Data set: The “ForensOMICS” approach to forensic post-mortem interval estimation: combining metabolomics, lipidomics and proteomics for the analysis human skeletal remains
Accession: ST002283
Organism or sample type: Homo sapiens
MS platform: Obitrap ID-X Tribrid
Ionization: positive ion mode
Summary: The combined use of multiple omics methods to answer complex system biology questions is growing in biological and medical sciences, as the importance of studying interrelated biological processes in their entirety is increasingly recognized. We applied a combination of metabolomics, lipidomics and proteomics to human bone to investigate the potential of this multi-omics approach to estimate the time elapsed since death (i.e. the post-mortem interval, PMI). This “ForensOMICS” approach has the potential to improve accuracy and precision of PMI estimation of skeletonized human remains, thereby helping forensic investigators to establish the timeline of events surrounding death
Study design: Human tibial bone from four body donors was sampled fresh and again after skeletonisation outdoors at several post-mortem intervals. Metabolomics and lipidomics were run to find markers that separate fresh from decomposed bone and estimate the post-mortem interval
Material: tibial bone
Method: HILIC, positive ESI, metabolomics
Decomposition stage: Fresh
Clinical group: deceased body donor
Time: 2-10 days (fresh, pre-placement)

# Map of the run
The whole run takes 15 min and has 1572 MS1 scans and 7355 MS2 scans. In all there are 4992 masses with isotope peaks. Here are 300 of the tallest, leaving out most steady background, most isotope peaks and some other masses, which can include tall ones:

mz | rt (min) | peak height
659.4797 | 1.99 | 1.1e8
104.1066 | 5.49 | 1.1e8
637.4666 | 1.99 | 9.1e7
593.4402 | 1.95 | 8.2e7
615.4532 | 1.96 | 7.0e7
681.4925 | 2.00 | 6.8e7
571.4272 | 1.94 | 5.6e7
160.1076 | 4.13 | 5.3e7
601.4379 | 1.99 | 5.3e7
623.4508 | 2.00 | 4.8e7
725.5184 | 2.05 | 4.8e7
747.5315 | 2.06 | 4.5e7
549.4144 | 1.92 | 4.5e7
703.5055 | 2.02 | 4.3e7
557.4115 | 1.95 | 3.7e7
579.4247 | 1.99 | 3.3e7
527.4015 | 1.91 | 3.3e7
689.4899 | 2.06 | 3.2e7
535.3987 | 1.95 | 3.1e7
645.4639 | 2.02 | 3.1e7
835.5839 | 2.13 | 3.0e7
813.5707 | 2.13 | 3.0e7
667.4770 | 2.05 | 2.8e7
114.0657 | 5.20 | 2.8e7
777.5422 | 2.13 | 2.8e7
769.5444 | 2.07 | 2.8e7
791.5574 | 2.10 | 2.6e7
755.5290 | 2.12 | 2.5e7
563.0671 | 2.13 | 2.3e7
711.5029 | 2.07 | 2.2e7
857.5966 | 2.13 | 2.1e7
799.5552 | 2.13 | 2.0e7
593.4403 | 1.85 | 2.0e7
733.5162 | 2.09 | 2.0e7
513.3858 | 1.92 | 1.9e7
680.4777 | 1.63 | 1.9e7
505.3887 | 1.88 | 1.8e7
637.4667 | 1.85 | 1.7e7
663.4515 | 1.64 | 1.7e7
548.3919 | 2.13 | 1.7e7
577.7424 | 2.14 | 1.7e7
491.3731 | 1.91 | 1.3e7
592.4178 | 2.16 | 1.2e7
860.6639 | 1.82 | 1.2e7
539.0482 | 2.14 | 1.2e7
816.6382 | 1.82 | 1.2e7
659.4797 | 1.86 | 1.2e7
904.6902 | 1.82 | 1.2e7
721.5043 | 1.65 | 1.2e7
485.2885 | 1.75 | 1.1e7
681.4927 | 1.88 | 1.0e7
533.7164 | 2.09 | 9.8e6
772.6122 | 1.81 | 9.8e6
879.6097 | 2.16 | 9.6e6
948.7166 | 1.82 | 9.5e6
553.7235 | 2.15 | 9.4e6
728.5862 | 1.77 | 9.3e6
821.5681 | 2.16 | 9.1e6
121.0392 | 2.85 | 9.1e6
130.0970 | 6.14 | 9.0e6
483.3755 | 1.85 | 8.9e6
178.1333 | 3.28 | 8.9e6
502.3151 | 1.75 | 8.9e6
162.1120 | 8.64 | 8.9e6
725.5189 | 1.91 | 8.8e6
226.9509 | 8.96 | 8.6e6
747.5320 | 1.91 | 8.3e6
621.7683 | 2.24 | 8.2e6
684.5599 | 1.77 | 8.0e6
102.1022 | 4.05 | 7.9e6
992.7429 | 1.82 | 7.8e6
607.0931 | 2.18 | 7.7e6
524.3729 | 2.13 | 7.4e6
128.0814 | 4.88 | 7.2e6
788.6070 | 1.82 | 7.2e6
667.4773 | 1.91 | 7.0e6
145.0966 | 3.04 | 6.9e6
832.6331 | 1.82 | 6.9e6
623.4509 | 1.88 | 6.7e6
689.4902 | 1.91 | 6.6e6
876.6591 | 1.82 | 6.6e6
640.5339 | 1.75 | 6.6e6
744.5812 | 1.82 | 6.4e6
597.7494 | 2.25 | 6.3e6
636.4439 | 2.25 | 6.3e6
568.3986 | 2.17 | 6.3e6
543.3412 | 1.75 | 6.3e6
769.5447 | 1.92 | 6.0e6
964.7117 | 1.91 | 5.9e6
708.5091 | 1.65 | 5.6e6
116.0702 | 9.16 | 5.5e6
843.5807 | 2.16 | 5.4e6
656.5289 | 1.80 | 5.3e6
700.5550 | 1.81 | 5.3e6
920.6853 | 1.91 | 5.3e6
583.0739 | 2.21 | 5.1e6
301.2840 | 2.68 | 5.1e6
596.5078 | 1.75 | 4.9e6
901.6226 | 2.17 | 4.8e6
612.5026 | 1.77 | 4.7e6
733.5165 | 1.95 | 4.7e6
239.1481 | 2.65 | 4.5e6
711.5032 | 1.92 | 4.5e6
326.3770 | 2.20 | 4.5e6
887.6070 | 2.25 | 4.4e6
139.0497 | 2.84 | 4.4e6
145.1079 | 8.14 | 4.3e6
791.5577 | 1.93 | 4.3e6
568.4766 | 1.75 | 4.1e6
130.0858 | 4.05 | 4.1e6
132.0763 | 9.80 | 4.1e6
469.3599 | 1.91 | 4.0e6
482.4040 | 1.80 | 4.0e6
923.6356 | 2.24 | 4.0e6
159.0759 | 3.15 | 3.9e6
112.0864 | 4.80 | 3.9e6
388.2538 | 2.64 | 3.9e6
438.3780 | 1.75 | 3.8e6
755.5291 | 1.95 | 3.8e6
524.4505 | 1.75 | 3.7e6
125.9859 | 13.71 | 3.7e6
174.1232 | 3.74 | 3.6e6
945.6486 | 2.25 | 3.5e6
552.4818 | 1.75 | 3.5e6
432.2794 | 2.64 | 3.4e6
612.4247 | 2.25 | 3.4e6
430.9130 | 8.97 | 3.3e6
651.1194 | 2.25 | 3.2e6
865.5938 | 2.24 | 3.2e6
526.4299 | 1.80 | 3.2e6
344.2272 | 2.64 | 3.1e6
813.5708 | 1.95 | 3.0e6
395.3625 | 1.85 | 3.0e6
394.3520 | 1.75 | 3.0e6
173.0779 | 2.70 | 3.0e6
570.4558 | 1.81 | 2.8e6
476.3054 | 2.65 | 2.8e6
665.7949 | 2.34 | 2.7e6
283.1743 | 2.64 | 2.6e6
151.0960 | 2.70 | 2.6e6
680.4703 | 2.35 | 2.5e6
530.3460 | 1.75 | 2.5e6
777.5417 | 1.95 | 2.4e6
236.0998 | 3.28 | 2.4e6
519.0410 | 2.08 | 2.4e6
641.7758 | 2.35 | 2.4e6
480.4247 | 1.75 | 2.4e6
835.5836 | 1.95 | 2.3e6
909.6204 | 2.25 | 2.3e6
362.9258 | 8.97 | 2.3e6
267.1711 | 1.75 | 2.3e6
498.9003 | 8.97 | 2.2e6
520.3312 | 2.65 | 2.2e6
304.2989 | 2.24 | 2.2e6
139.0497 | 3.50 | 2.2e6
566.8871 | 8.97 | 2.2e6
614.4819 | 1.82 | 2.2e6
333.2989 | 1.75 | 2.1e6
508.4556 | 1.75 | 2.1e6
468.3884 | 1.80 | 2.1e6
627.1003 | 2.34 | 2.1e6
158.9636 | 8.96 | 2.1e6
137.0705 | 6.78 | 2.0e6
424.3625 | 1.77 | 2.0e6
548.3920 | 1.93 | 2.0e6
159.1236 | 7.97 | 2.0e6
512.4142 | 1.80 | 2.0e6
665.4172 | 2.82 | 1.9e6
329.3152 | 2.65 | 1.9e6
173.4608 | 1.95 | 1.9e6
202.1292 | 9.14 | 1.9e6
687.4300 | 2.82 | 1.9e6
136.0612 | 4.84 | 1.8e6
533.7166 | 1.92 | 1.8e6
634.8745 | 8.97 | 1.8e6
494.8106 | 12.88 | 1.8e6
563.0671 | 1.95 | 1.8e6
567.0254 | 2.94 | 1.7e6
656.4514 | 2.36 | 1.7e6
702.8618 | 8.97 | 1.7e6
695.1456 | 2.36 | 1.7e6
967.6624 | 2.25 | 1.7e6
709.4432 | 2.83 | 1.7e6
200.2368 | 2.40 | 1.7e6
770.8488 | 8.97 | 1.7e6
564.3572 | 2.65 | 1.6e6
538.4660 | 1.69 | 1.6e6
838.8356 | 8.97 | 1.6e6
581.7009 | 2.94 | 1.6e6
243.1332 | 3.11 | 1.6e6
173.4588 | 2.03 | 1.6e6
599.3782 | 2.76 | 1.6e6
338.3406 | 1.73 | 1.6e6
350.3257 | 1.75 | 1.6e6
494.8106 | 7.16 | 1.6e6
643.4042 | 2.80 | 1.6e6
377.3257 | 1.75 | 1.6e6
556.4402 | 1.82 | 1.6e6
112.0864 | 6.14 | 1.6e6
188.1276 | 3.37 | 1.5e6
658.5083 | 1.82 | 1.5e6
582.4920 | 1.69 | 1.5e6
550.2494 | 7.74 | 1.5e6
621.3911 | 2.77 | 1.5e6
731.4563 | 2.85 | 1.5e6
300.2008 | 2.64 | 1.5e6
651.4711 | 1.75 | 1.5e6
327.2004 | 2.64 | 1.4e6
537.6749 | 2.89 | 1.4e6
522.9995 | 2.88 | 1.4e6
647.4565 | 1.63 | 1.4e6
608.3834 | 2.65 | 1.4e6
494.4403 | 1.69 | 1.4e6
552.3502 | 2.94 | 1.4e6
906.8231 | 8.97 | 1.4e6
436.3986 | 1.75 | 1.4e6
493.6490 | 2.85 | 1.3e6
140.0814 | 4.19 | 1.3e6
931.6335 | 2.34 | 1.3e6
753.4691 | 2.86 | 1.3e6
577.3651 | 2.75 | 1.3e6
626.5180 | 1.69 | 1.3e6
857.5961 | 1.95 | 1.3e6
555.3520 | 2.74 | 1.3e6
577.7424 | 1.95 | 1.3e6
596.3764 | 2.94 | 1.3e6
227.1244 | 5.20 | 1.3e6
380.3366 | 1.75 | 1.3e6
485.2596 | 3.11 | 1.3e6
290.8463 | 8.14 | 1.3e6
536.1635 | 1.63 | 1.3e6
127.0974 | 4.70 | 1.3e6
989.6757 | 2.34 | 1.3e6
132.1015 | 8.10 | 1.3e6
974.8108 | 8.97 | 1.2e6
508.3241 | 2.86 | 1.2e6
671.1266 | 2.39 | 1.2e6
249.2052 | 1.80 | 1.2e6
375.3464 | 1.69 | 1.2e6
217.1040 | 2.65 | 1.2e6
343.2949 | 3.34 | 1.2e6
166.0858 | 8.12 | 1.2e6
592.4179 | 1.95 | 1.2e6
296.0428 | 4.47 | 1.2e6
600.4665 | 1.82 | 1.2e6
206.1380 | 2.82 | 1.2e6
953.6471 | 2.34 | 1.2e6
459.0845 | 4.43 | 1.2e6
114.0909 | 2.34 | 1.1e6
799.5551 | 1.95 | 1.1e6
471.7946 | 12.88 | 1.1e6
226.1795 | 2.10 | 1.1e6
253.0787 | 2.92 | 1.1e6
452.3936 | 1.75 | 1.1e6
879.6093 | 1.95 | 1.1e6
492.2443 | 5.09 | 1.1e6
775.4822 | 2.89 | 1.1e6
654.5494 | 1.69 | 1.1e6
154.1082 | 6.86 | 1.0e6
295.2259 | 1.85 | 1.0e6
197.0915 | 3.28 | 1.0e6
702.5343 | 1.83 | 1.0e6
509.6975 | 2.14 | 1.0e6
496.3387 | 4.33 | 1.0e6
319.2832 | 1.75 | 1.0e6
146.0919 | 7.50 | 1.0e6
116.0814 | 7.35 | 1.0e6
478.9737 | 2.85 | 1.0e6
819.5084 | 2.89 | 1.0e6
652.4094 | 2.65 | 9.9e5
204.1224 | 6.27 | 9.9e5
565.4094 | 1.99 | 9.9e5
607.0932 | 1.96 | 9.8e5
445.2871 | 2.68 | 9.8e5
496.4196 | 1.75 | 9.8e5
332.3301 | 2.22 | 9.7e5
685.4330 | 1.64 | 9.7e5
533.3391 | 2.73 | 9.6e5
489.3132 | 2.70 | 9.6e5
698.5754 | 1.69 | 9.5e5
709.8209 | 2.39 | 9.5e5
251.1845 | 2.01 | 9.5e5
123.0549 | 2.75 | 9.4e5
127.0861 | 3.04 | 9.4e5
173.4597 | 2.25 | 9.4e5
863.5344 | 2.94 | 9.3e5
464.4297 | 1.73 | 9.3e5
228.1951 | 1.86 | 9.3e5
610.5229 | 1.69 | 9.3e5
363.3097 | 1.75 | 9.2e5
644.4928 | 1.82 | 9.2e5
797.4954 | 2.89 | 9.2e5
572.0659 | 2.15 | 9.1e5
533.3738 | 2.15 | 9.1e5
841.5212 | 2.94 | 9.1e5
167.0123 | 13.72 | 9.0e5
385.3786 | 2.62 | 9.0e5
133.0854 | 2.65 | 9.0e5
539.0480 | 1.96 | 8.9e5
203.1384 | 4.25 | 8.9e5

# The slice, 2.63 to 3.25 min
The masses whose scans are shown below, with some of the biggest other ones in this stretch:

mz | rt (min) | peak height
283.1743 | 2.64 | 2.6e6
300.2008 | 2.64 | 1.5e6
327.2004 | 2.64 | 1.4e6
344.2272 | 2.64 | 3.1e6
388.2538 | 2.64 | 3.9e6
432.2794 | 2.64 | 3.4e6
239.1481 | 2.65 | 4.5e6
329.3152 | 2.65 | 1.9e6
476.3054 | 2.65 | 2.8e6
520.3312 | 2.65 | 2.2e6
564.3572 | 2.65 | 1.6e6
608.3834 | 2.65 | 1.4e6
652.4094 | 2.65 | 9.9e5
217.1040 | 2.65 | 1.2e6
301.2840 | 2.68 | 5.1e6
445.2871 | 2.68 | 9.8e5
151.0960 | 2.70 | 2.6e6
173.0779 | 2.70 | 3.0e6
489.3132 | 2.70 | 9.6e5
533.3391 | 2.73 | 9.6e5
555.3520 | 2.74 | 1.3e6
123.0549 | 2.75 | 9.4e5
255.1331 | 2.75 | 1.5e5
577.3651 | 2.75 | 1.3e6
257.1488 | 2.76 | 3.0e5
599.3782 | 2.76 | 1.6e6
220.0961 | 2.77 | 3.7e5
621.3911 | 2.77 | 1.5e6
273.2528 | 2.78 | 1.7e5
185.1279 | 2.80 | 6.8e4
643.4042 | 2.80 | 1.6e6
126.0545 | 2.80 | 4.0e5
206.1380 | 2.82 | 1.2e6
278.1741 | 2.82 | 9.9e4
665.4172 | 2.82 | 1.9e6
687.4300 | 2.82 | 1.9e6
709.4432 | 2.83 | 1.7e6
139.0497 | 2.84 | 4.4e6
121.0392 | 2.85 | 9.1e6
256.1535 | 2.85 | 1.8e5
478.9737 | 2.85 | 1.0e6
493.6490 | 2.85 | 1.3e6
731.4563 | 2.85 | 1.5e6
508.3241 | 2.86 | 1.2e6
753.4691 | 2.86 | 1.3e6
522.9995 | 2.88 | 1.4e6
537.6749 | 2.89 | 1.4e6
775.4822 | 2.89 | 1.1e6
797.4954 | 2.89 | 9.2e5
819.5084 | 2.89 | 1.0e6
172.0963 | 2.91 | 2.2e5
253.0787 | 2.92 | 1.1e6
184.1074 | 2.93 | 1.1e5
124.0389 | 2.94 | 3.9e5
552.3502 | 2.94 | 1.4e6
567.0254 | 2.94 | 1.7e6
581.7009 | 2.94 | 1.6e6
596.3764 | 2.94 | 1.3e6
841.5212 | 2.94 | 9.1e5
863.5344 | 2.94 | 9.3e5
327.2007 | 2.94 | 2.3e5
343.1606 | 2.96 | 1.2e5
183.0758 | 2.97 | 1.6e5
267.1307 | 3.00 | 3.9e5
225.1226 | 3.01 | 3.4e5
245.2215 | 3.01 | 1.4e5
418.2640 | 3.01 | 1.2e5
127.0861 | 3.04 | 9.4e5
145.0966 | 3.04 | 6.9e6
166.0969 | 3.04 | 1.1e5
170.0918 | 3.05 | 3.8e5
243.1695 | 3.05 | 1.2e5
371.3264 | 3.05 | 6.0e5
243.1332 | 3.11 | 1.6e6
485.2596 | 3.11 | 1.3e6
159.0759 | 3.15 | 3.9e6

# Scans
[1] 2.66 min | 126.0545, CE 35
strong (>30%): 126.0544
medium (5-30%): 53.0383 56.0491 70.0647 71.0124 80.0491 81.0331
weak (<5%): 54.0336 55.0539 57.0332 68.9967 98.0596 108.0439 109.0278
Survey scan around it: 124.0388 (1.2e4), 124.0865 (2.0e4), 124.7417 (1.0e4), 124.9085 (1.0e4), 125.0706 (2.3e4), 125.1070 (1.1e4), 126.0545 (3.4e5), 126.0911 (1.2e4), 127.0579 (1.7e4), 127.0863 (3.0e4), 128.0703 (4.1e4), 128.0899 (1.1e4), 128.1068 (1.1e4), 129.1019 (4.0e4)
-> The ion is C6H8NO2+.
Annotated peaks:
53.0383 C4H5+ loss of C2H3NO2
54.0336 C3H4N+ loss of C3H4O2
55.0539 C4H7+ loss of C2HNO2
56.0491 C3H6N+ loss of C3H2O2
57.0332 C3H5O+ loss of C3H3NO
68.9967 C3HO2+ loss of C3H7N
70.0647 C4H8N+ loss of C2O2
71.0124 C3H3O2+ loss of C3H5N
80.0491 C5H6N+ loss of CH2O2
81.0331 C5H5O+ loss of CH3NO
98.0596 C5H8NO+ loss of CO
108.0439 C6H6NO+ loss of H2O
109.0278 C6H5O2+ loss of NH3
126.0544 precursor

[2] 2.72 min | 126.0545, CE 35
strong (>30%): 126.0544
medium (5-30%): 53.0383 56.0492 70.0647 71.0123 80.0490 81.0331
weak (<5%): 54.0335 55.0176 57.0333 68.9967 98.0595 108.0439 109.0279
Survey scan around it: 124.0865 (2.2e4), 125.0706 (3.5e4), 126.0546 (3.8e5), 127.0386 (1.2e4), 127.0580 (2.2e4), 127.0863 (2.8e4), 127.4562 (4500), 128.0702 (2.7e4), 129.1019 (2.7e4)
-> The ion is C6H8NO2+.
Annotated peaks:
53.0383 C4H5+ loss of C2H3NO2
54.0335 C3H4N+ loss of C3H4O2
55.0176 C3H3O+ loss of C3H5NO
56.0492 C3H6N+ loss of C3H2O2
57.0333 C3H5O+ loss of C3H3NO
68.9967 C3HO2+ loss of C3H7N
70.0647 C4H8N+ loss of C2O2
71.0123 C3H3O2+ loss of C3H5N
80.0490 C5H6N+ loss of CH2O2
81.0331 C5H5O+ loss of CH3NO
98.0595 C5H8NO+ loss of CO
108.0439 C6H6NO+ loss of H2O
109.0279 C6H5O2+ loss of NH3
126.0544 precursor

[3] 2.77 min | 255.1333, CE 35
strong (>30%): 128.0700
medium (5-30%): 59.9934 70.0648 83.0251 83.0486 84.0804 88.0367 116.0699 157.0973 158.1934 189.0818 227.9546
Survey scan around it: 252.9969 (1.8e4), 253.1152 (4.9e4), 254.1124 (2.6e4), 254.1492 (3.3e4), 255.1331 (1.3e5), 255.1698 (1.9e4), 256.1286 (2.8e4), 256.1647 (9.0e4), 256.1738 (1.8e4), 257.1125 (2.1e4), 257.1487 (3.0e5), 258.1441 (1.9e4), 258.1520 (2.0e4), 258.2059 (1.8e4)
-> The ion is C12H19N2O4+.
Annotated peaks:
70.0648 C4H8N+ loss of C8H11NO4
83.0486 C5H7O+ loss of C7H12N2O3
84.0804 C5H10N+ loss of C7H9NO4
116.0699 C5H10NO2+ loss of C7H9NO2
128.0700 C6H10NO2+ loss of C6H9NO2
157.0973 C7H13N2O2+ loss of C5H6O2

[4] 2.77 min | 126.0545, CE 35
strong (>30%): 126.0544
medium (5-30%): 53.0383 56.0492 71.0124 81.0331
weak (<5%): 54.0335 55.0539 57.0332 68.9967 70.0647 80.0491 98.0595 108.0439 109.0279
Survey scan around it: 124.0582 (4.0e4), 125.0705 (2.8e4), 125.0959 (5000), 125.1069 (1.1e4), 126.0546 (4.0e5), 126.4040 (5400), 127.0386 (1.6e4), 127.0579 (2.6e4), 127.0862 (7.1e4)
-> The ion is C6H8NO2+.
Annotated peaks:
53.0383 C4H5+ loss of C2H3NO2
54.0335 C3H4N+ loss of C3H4O2
55.0539 C4H7+ loss of C2HNO2
56.0492 C3H6N+ loss of C3H2O2
57.0332 C3H5O+ loss of C3H3NO
68.9967 C3HO2+ loss of C3H7N
70.0647 C4H8N+ loss of C2O2
71.0124 C3H3O2+ loss of C3H5N
80.0491 C5H6N+ loss of CH2O2
81.0331 C5H5O+ loss of CH3NO
98.0595 C5H8NO+ loss of CO
108.0439 C6H6NO+ loss of H2O
109.0279 C6H5O2+ loss of NH3
126.0544 precursor

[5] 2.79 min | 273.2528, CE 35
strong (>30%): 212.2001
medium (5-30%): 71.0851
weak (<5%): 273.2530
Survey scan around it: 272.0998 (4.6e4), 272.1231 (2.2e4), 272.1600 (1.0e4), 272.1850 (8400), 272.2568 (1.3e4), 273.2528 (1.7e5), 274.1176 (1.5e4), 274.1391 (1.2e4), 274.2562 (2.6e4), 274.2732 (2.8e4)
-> The ion is C15H33N2O2+.
Annotated peaks:
71.0851 C5H11+
212.2001 C13H26NO+ loss of C2H7NO
273.2530 precursor

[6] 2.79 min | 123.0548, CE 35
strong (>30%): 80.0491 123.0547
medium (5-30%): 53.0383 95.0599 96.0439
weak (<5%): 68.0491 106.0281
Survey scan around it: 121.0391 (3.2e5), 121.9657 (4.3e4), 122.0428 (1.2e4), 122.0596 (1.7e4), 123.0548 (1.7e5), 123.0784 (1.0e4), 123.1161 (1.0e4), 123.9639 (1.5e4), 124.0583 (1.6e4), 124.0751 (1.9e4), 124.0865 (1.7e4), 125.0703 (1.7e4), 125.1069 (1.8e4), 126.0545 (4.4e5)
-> [M+H]+ of Nicotinamide (C6H6N2O); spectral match. NC(=O)c1cccnc1 Stereochemistry is not determined.
Annotated peaks:
53.0383 C4H5+ loss of C2H2N2O
68.0491 C4H6N+ loss of C2HNO
80.0491 C5H6N+ loss of HNCO
96.0439 C5H6NO+ loss of HCN
106.0281 C6H4NO+ loss of NH3
123.0547 precursor

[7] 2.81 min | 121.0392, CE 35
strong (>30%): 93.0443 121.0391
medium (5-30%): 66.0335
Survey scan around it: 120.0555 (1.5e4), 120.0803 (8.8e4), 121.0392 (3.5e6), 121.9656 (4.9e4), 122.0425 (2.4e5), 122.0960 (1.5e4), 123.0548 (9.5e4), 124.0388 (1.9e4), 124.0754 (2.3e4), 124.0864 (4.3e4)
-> The ion is C6H5N2O+.
Annotated peaks:
66.0335 C4H4N+ loss of C2HNO
93.0443 C5H5N2+ loss of CO
121.0391 precursor

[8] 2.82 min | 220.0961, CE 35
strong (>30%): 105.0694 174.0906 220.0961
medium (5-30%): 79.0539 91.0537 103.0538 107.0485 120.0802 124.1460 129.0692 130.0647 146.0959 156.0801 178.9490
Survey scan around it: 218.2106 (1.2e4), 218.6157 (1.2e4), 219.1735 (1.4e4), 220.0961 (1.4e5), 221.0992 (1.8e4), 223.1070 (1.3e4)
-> The ion is C12H14NO3+.
Annotated peaks:
79.0539 C6H7+ loss of C6H7NO3
91.0537 C7H7+ loss of C5H7NO3
103.0538 C8H7+ loss of C4H7NO3
105.0694 C8H9+ loss of C4H5NO3
107.0485 C7H7O+ loss of C5H7NO2
120.0802 C8H10N+ loss of C4H4O3
129.0692 C10H9+ loss of C2H5NO3
130.0647 C9H8N+ loss of C3H6O3
146.0959 C10H12N+ loss of C2H2O3
156.0801 C11H10N+ loss of CH2O2 + H2O
174.0906 C11H12NO+ loss of CH2O2
220.0961 precursor

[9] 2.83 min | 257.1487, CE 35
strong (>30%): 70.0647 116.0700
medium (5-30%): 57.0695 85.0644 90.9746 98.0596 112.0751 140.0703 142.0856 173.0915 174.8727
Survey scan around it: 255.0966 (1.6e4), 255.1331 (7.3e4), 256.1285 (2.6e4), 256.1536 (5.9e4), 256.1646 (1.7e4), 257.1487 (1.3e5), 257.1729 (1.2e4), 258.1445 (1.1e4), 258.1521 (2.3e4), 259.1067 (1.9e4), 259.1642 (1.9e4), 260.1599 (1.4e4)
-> C12H21N2O4+; most likely C12H20N2O4 as [M+H]+. No structure assigned. Class: Carboxylic acids and derivatives.
Structure candidates for C12H20N2O4 [M+H]+, most likely first:
CC(C)CC(=O)NCC(=O)N1CCCC1C(=O)O (in silico), p=7%
CCCCC(=O)NCC(=O)N1CCCC1C(=O)O (in silico), p=3%
other, p=90%
Annotated peaks:
57.0695 C4H9+
70.0647 C4H8N+ loss of C8H13NO4
85.0644 C5H9O+ loss of C7H12N2O3
98.0596 C5H8NO+ loss of C7H13NO3
112.0751 C6H10NO+ loss of C6H11NO3
116.0700 C5H10NO2+ loss of C7H11NO2
140.0703 C7H10NO2+ loss of C5H11NO2
142.0856 C7H12NO2+ loss of C5H9NO2
173.0915 C7H13N2O3+ loss of C5H8O

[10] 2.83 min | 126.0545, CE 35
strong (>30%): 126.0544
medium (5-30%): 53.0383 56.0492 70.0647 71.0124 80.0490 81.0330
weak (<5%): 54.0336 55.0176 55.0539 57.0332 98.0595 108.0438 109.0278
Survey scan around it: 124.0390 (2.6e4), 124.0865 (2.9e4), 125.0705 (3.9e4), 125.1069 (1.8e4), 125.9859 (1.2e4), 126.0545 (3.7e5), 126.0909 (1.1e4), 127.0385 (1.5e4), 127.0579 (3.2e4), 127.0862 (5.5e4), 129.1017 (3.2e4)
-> The ion is C6H8NO2+. Possibly formed in the source.
Annotated peaks:
53.0383 C4H5+ loss of C2H3NO2
54.0336 C3H4N+ loss of C3H4O2
55.0176 C3H3O+ loss of C3H5NO
55.0539 C4H7+ loss of C2HNO2
56.0492 C3H6N+ loss of C3H2O2
57.0332 C3H5O+ loss of C3H3NO
70.0647 C4H8N+ loss of C2O2
71.0124 C3H3O2+ loss of C3H5N
80.0490 C5H6N+ loss of CH2O2
81.0330 C5H5O+ loss of CH3NO
98.0595 C5H8NO+ loss of CO
108.0438 C6H6NO+ loss of H2O
109.0278 C6H5O2+ loss of NH3
126.0544 precursor

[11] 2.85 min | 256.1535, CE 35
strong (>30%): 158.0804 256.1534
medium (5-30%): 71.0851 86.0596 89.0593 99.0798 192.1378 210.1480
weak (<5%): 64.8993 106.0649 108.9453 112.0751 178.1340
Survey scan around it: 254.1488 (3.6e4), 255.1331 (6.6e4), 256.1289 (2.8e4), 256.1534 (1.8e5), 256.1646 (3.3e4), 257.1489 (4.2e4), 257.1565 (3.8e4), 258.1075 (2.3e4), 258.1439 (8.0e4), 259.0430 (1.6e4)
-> C13H22NO4+; most likely C13H21NO4 as [M+H]+. No structure assigned.
Annotated peaks:
71.0851 C5H11+ loss of C8H11NO4
86.0596 C4H8NO+ loss of C9H14O3
89.0593 C4H9O2+ loss of C9H13NO2
99.0798 C6H11O+ loss of C7H11NO3
106.0649 C7H8N+ loss of C6H14O4
112.0751 C6H10NO+ loss of C7H12O3
158.0804 C7H12NO3+ loss of C6H10O
178.1340 C12H18O+•
192.1378 C12H18NO+ loss of CH2O2 + H2O
210.1480 C12H20NO2+ loss of CH2O2
256.1534 precursor

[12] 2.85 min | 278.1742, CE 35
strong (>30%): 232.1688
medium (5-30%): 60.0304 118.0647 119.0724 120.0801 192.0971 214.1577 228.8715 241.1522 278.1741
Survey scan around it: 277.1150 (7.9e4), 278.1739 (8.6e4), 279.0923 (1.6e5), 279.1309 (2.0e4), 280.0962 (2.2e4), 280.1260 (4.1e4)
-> C16H24NO3+; most likely C16H23NO3 as [M+H]+. No structure assigned.
Structure candidates for C16H23NO3 [M+H]+, most likely first:
CCCCCC(=O)CNC(Cc1ccccc1)C(=O)O (in silico), p=18%
other, p=82%
Annotated peaks:
118.0647 C8H8N+ loss of C8H16O3
119.0724 C8H9N+•
120.0801 C8H10N+ loss of C8H14O3
214.1577 C15H20N+ loss of CH2O2 + H2O
232.1688 C15H22NO+ loss of CH2O2
278.1741 precursor

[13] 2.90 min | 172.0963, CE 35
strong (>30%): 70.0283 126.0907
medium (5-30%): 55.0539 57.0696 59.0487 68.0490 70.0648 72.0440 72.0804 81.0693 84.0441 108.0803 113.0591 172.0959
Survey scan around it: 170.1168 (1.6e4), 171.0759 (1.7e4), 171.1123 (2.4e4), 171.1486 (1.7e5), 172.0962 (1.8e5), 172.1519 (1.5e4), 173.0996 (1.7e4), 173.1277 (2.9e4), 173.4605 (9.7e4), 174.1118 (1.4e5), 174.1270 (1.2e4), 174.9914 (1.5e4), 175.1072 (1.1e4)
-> Level 3: related to the [M+H]+ ion of 1-Methylpiperidine-2-carboxylic acid, CN1CCCCC1C(=O)O, with +CO (+27.9949 Da). Likely C8H13NO3, observed as [M+H]+. The formula is firmer than the structure.
Annotated peaks:
55.0539 C4H7+ loss of C4H7NO3
68.0490 C4H6N+ loss of C4H8O3
70.0283 C3H4NO+ loss of C5H10O2
70.0648 C4H8N+ loss of C4H6O3
72.0440 C3H6NO+ loss of C5H8O2
84.0441 C4H6NO+ loss of C4H8O2
126.0907 C7H12NO+ loss of CH2O2
172.0959 precursor

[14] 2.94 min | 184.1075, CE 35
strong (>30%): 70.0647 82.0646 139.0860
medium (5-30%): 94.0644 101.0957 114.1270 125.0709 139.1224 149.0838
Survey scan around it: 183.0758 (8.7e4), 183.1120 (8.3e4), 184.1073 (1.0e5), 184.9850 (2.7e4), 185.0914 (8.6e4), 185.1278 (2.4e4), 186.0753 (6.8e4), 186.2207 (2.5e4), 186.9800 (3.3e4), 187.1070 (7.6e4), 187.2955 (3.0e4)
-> C8H14N3O2+; most likely C8H13N3O2 as [M+H]+. No structure assigned. Class: Carboxylic acids and derivatives.
Annotated peaks:
70.0647 C4H8N+ loss of C4H6N2O2
82.0646 C5H8N+ loss of C3H6N2O2
94.0644 C6H8N+ loss of C2H6N2O2
101.0957 C6H13O+ loss of C2HN3O
125.0709 C6H9N2O+ loss of C2H5NO
139.0860 C7H11N2O+ loss of CH3NO

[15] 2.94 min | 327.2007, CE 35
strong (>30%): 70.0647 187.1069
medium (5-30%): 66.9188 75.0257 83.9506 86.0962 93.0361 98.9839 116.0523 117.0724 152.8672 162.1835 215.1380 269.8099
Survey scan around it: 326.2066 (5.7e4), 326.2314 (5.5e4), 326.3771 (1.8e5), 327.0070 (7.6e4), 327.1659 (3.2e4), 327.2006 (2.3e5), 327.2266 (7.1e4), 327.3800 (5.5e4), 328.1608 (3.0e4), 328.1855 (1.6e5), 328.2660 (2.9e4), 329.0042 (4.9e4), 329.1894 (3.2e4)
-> No confident match or formula. The spectrum may be mixed.

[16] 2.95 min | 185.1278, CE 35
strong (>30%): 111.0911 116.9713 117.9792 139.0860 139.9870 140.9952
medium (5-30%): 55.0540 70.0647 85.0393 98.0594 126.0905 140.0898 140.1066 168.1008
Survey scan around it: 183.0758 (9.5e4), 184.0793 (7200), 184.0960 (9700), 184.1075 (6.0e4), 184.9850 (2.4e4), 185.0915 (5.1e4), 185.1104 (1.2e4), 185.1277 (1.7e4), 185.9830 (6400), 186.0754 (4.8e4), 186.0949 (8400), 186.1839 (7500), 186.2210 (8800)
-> Tentative composition C9H17N2O2+. Some main peaks are unassigned, so the spectrum may be mixed. The spectrum may be mixed.

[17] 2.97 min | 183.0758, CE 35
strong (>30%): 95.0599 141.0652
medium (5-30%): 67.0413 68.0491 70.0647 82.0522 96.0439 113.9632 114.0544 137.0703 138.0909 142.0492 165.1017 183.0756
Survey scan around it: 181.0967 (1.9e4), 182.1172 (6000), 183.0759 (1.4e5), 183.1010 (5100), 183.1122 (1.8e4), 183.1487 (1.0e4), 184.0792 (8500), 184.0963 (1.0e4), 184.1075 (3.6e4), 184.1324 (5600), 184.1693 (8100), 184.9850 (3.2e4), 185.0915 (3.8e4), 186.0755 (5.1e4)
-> The ion is C8H11N2O3+.
Annotated peaks:
68.0491 C4H6N+ loss of C4H5NO3
70.0647 C4H8N+ loss of C4H3NO3
95.0599 C5H7N2+ loss of C3H4O3
96.0439 C5H6NO+ loss of C3H5NO2
114.0544 C5H8NO2+ loss of C3H3NO
137.0703 C7H9N2O+ loss of CH2O2
141.0652 C6H9N2O2+ loss of C2H2O
142.0492 C6H8NO3+ loss of C2H3N
183.0756 precursor

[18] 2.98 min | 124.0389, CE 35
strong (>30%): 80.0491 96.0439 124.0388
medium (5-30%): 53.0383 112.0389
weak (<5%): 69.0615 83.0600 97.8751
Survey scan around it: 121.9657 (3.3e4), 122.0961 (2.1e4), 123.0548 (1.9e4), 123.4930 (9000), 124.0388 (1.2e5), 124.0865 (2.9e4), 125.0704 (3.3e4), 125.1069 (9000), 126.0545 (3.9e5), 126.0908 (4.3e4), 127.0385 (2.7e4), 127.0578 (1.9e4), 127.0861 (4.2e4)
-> The ion is C6H6NO2+.
Annotated peaks:
53.0383 C4H5+ loss of C2HNO2
80.0491 C5H6N+ loss of CO2
96.0439 C5H6NO+ loss of CO
124.0388 precursor

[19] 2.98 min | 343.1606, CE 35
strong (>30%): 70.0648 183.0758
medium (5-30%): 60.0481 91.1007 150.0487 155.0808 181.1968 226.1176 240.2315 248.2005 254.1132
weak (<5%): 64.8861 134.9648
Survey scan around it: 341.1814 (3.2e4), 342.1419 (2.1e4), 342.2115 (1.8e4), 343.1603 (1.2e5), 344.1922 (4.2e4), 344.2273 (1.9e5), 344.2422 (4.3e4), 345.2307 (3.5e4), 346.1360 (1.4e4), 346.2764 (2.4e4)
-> C14H23N4O6+; most likely C14H22N4O6 as [M+H]+. No structure assigned.
Structure candidates for C14H22N4O6 [M+H]+, most likely first:
CC(NC(=O)C(C)NC(=O)C1CCCN1C(=O)CNC=O)C(=O)O (in silico), p=21%
other, p=79%
Annotated peaks:
70.0648 C4H8N+
155.0808 C7H11N2O2+ loss of C7H12N2O4
183.0758 C8H11N2O3+ loss of C6H12N2O3
226.1176 C10H16N3O3+ loss of C4H7NO3
254.1132 C11H16N3O4+ loss of C3H7NO2

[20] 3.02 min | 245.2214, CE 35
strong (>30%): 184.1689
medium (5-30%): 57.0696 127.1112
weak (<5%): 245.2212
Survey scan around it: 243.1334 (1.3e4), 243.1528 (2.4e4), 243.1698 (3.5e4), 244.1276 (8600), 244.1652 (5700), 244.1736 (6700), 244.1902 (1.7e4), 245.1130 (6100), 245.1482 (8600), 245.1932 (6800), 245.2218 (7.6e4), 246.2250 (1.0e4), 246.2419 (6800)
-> The ion is C13H29N2O2+.
Annotated peaks:
57.0696 C4H9+ loss of C9H20N2O2
127.1112 C8H15O+ loss of C5H14N2O
184.1689 C11H22NO+ loss of C2H7NO
245.2212 precursor

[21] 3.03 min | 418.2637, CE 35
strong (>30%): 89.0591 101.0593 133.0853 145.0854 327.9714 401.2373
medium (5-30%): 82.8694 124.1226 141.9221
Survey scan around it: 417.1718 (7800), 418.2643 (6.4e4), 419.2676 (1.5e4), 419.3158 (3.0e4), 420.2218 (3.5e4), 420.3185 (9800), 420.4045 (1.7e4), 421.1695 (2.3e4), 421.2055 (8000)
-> C17H40NO10+; most likely C17H36O10 as [M+NH4]+. No structure assigned.
Structure candidates for C17H36O10 [M+NH4]+, most likely first:
OCCOCCOCCOCCOCC(O)COCCOCCOCCO (in silico), p=14%
other, p=86%
Annotated peaks:
89.0591 C4H9O2+
101.0593 C5H9O2+
133.0853 C6H13O3+
145.0854 C7H13O3+
401.2373 C17H37O10+ loss of NH3

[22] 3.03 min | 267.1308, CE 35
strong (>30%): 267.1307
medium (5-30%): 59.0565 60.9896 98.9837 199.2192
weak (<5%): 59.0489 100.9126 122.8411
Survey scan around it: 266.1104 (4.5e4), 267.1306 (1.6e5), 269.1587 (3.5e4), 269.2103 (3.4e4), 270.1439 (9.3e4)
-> Tentative composition C11H20N2NaO4+. This scan alone may not settle the call.

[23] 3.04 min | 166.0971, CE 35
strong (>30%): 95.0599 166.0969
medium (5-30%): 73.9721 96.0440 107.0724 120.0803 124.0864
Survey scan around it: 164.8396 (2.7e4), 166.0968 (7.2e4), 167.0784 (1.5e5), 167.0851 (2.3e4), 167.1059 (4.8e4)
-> C8H12N3O+; most likely C8H11N3O as [M+H]+. No structure assigned.
Structure candidates for C8H11N3O [M+H]+, most likely first:
3-amino-N-pyridin-4-ylpropanamide, NCCC(=O)Nc1ccncc1, p=13%
other, p=87%
Annotated peaks:
95.0599 C5H7N2+ loss of C3H5NO
96.0440 C5H6NO+ loss of C3H6N2
107.0724 C7H9N+•
124.0864 C6H10N3+ loss of C2H2O
166.0969 precursor

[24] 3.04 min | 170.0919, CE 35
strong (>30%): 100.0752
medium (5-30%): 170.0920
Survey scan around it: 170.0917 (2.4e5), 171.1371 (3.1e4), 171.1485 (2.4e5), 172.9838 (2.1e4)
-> C7H12N3O2+; most likely C7H11N3O2 as [M+H]+. No structure assigned.
Structure candidates for C7H11N3O2 [M+H]+, most likely first:
COC1CC2C(=O)N=C(N)N2C1, p=46%
other, p=54%
Annotated peaks:
100.0752 C5H10NO+ loss of C2H2N2O
170.0920 precursor

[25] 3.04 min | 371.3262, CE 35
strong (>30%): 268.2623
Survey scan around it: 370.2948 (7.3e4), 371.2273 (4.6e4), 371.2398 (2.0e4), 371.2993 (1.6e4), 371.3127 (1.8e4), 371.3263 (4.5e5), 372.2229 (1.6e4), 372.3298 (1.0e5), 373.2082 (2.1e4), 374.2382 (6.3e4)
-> The ion is C21H43N2O3+.
Annotated peaks:
268.2623 C17H34NO+ loss of C4H9NO2

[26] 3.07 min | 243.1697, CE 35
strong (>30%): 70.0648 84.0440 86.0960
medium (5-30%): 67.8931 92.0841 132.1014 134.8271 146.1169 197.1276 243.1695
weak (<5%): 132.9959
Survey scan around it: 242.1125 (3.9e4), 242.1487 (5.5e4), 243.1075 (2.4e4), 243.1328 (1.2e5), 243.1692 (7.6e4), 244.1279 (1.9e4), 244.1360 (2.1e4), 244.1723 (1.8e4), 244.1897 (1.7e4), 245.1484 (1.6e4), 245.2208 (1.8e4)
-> C12H23N2O3+; most likely C12H22N2O3 as [M+H]+. No structure assigned.
Annotated peaks:
70.0648 C4H8N+ loss of C8H15NO3
84.0440 C4H6NO+ loss of C8H17NO2
86.0960 C5H12N+ loss of C7H11NO3
132.1014 C6H14NO2+ loss of C6H9NO
146.1169 C7H16NO2+ loss of C5H7NO
197.1276 C10H17N2O2+ loss of C2H6O
243.1695 precursor

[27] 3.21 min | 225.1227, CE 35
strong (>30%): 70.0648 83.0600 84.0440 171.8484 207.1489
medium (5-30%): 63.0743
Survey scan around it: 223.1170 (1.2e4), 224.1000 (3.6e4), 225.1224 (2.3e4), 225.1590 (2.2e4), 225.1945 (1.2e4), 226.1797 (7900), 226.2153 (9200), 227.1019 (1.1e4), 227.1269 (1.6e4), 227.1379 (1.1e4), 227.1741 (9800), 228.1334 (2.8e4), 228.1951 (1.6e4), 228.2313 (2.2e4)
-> Tentative composition C11H17N2O3+. The spectrum may be mixed.
Annotated peaks:
70.0648 C4H8N+ loss of C7H9NO3
83.0600 C4H7N2+ loss of C7H10O3
84.0440 C4H6NO+ loss of C7H11NO2

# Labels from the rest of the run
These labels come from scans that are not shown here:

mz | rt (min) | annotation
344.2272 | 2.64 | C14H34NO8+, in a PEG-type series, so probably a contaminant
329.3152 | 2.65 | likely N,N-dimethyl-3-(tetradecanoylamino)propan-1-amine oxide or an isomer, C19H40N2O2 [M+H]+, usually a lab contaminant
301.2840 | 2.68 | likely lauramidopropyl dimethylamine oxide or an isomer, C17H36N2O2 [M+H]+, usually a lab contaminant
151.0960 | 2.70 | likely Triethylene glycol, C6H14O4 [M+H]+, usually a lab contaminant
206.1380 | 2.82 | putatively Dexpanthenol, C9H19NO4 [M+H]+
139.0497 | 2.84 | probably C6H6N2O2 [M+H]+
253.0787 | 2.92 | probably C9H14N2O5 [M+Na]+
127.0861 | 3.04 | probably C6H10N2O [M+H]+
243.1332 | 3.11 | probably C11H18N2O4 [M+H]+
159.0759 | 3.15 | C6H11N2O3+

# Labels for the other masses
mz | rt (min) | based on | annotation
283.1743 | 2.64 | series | probably an ethoxylated polymer, one of a series 44.026 Da apart in neutral mass
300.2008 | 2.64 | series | probably an ethoxylated polymer, one of a series 44.026 Da apart in neutral mass
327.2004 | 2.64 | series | probably an ethoxylated polymer, one of a series 44.026 Da apart in neutral mass
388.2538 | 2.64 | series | probably an ethoxylated polymer, one of a series 44.026 Da apart in neutral mass
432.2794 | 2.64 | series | probably an ethoxylated polymer, one of a series 44.026 Da apart in neutral mass
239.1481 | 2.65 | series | probably an ethoxylated polymer, one of a series 44.026 Da apart in neutral mass
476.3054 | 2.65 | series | probably an ethoxylated polymer, one of a series 44.026 Da apart in neutral mass
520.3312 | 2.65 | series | probably an ethoxylated polymer, one of a series 44.026 Da apart in neutral mass
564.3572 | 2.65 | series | probably an ethoxylated polymer, one of a series 44.026 Da apart in neutral mass
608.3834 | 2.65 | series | probably an ethoxylated polymer, one of a series 44.026 Da apart in neutral mass
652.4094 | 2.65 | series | probably an ethoxylated polymer, one of a series 44.026 Da apart in neutral mass
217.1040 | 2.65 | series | probably an ethoxylated polymer, one of a series 44.026 Da apart in neutral mass
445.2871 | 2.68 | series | probably an ethoxylated polymer, one of a series 44.026 Da apart in neutral mass
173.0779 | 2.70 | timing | probably [M+Na]+ of the molecule that gives 151.0960 (likely Triethylene glycol), usually a lab contaminant
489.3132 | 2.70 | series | probably an ethoxylated polymer, one of a series 44.026 Da apart in neutral mass
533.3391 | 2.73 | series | probably an ethoxylated polymer, one of a series 44.026 Da apart in neutral mass
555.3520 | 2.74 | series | probably an ethoxylated polymer, one of a series 44.026 Da apart in neutral mass
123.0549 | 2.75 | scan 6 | putatively Nicotinamide, C6H6N2O [M+H]+
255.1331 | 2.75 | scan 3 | C12H19N2O4+
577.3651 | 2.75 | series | probably an ethoxylated polymer, one of a series 44.026 Da apart in neutral mass
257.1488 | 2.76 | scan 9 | probably C12H20N2O4 [M+H]+
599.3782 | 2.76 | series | probably an ethoxylated polymer, one of a series 44.026 Da apart in neutral mass
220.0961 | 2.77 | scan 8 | C12H14NO3+
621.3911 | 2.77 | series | probably an ethoxylated polymer, one of a series 44.026 Da apart in neutral mass
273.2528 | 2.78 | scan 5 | C15H33N2O2+
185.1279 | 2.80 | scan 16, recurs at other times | tentatively C9H17N2O2+ (the spectrum may be mixed) (perhaps background, or a peak's tail)
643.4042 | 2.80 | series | probably an ethoxylated polymer, one of a series 44.026 Da apart in neutral mass
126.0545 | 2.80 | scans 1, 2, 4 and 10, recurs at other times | C6H8NO2+ (perhaps background, or a peak's tail)
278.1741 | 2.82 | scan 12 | probably C16H23NO3 [M+H]+
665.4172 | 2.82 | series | probably an ethoxylated polymer, one of a series 44.026 Da apart in neutral mass
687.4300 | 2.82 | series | probably an ethoxylated polymer, one of a series 44.026 Da apart in neutral mass
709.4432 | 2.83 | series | probably an ethoxylated polymer, one of a series 44.026 Da apart in neutral mass
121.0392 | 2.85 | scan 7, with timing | probably [M+H-H2O]+ of the molecule that gives 139.0497 (C6H6N2O2)
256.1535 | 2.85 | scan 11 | probably C13H21NO4 [M+H]+
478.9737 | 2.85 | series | probably an ethoxylated polymer, one of a series 44.026 Da apart in neutral mass
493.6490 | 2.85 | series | probably an ethoxylated polymer, one of a series 44.026 Da apart in neutral mass
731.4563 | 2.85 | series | probably an ethoxylated polymer, one of a series 44.026 Da apart in neutral mass
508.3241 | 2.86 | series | probably an ethoxylated polymer, one of a series 44.026 Da apart in neutral mass
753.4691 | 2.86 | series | probably an ethoxylated polymer, one of a series 44.026 Da apart in neutral mass
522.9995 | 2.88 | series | probably an ethoxylated polymer, one of a series 44.026 Da apart in neutral mass
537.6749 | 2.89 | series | probably an ethoxylated polymer, one of a series 44.026 Da apart in neutral mass
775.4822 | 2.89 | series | probably an ethoxylated polymer, one of a series 44.026 Da apart in neutral mass
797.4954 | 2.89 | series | probably an ethoxylated polymer, one of a series 44.026 Da apart in neutral mass
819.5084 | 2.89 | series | probably an ethoxylated polymer, one of a series 44.026 Da apart in neutral mass
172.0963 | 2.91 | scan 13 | probably C8H13NO3 [M+H]+
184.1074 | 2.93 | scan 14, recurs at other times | probably C8H13N3O2 [M+H]+ (perhaps background, or a peak's tail)
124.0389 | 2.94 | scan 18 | C6H6NO2+
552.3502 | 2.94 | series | probably an ethoxylated polymer, one of a series 44.026 Da apart in neutral mass
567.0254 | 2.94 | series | probably an ethoxylated polymer, one of a series 44.026 Da apart in neutral mass
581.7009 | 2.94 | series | probably an ethoxylated polymer, one of a series 44.026 Da apart in neutral mass
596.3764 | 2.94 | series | probably an ethoxylated polymer, one of a series 44.026 Da apart in neutral mass
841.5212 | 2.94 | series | probably an ethoxylated polymer, one of a series 44.026 Da apart in neutral mass
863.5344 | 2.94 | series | probably an ethoxylated polymer, one of a series 44.026 Da apart in neutral mass
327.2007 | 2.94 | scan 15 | no label
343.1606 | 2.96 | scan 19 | probably C14H22N4O6 [M+H]+
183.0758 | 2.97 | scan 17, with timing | C8H11N2O3+, probably an in-source fragment of the molecule that gives 343.1606 (C14H22N4O6)
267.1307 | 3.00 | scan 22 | tentatively C11H20N2NaO4+
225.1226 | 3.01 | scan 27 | tentatively C11H17N2O3+ (the spectrum may be mixed)
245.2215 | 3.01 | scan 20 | C13H29N2O2+
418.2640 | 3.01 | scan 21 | probably C17H36O10 [M+NH4]+
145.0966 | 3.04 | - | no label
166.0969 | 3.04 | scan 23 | probably C8H11N3O [M+H]+
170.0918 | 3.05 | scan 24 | probably C7H11N3O2 [M+H]+
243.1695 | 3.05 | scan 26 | probably C12H22N2O3 [M+H]+
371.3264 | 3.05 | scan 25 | C21H43N2O3+
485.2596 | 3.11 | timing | probably [2M+H]+ of the molecule that gives 243.1332 (C11H18N2O4)

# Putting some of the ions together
- At 2.70 min, 2 masses probably come from one molecule, likely Triethylene glycol (C6H14O4), usually a lab contaminant: 151.0960 [M+H]+ and 173.0779 [M+Na]+.
- At 2.84 min, 2 masses probably come from one molecule, C6H6N2O2: 139.0497 [M+H]+ and 121.0392 [M+H-H2O]+.
- At 2.96 min, 2 masses probably come from one molecule, C14H22N4O6: 343.1606 [M+H]+ and 183.0758 fragment.
- At 3.11 min, 2 masses probably come from one molecule, C11H18N2O4: 243.1332 [M+H]+ and 485.2596 [2M+H]+.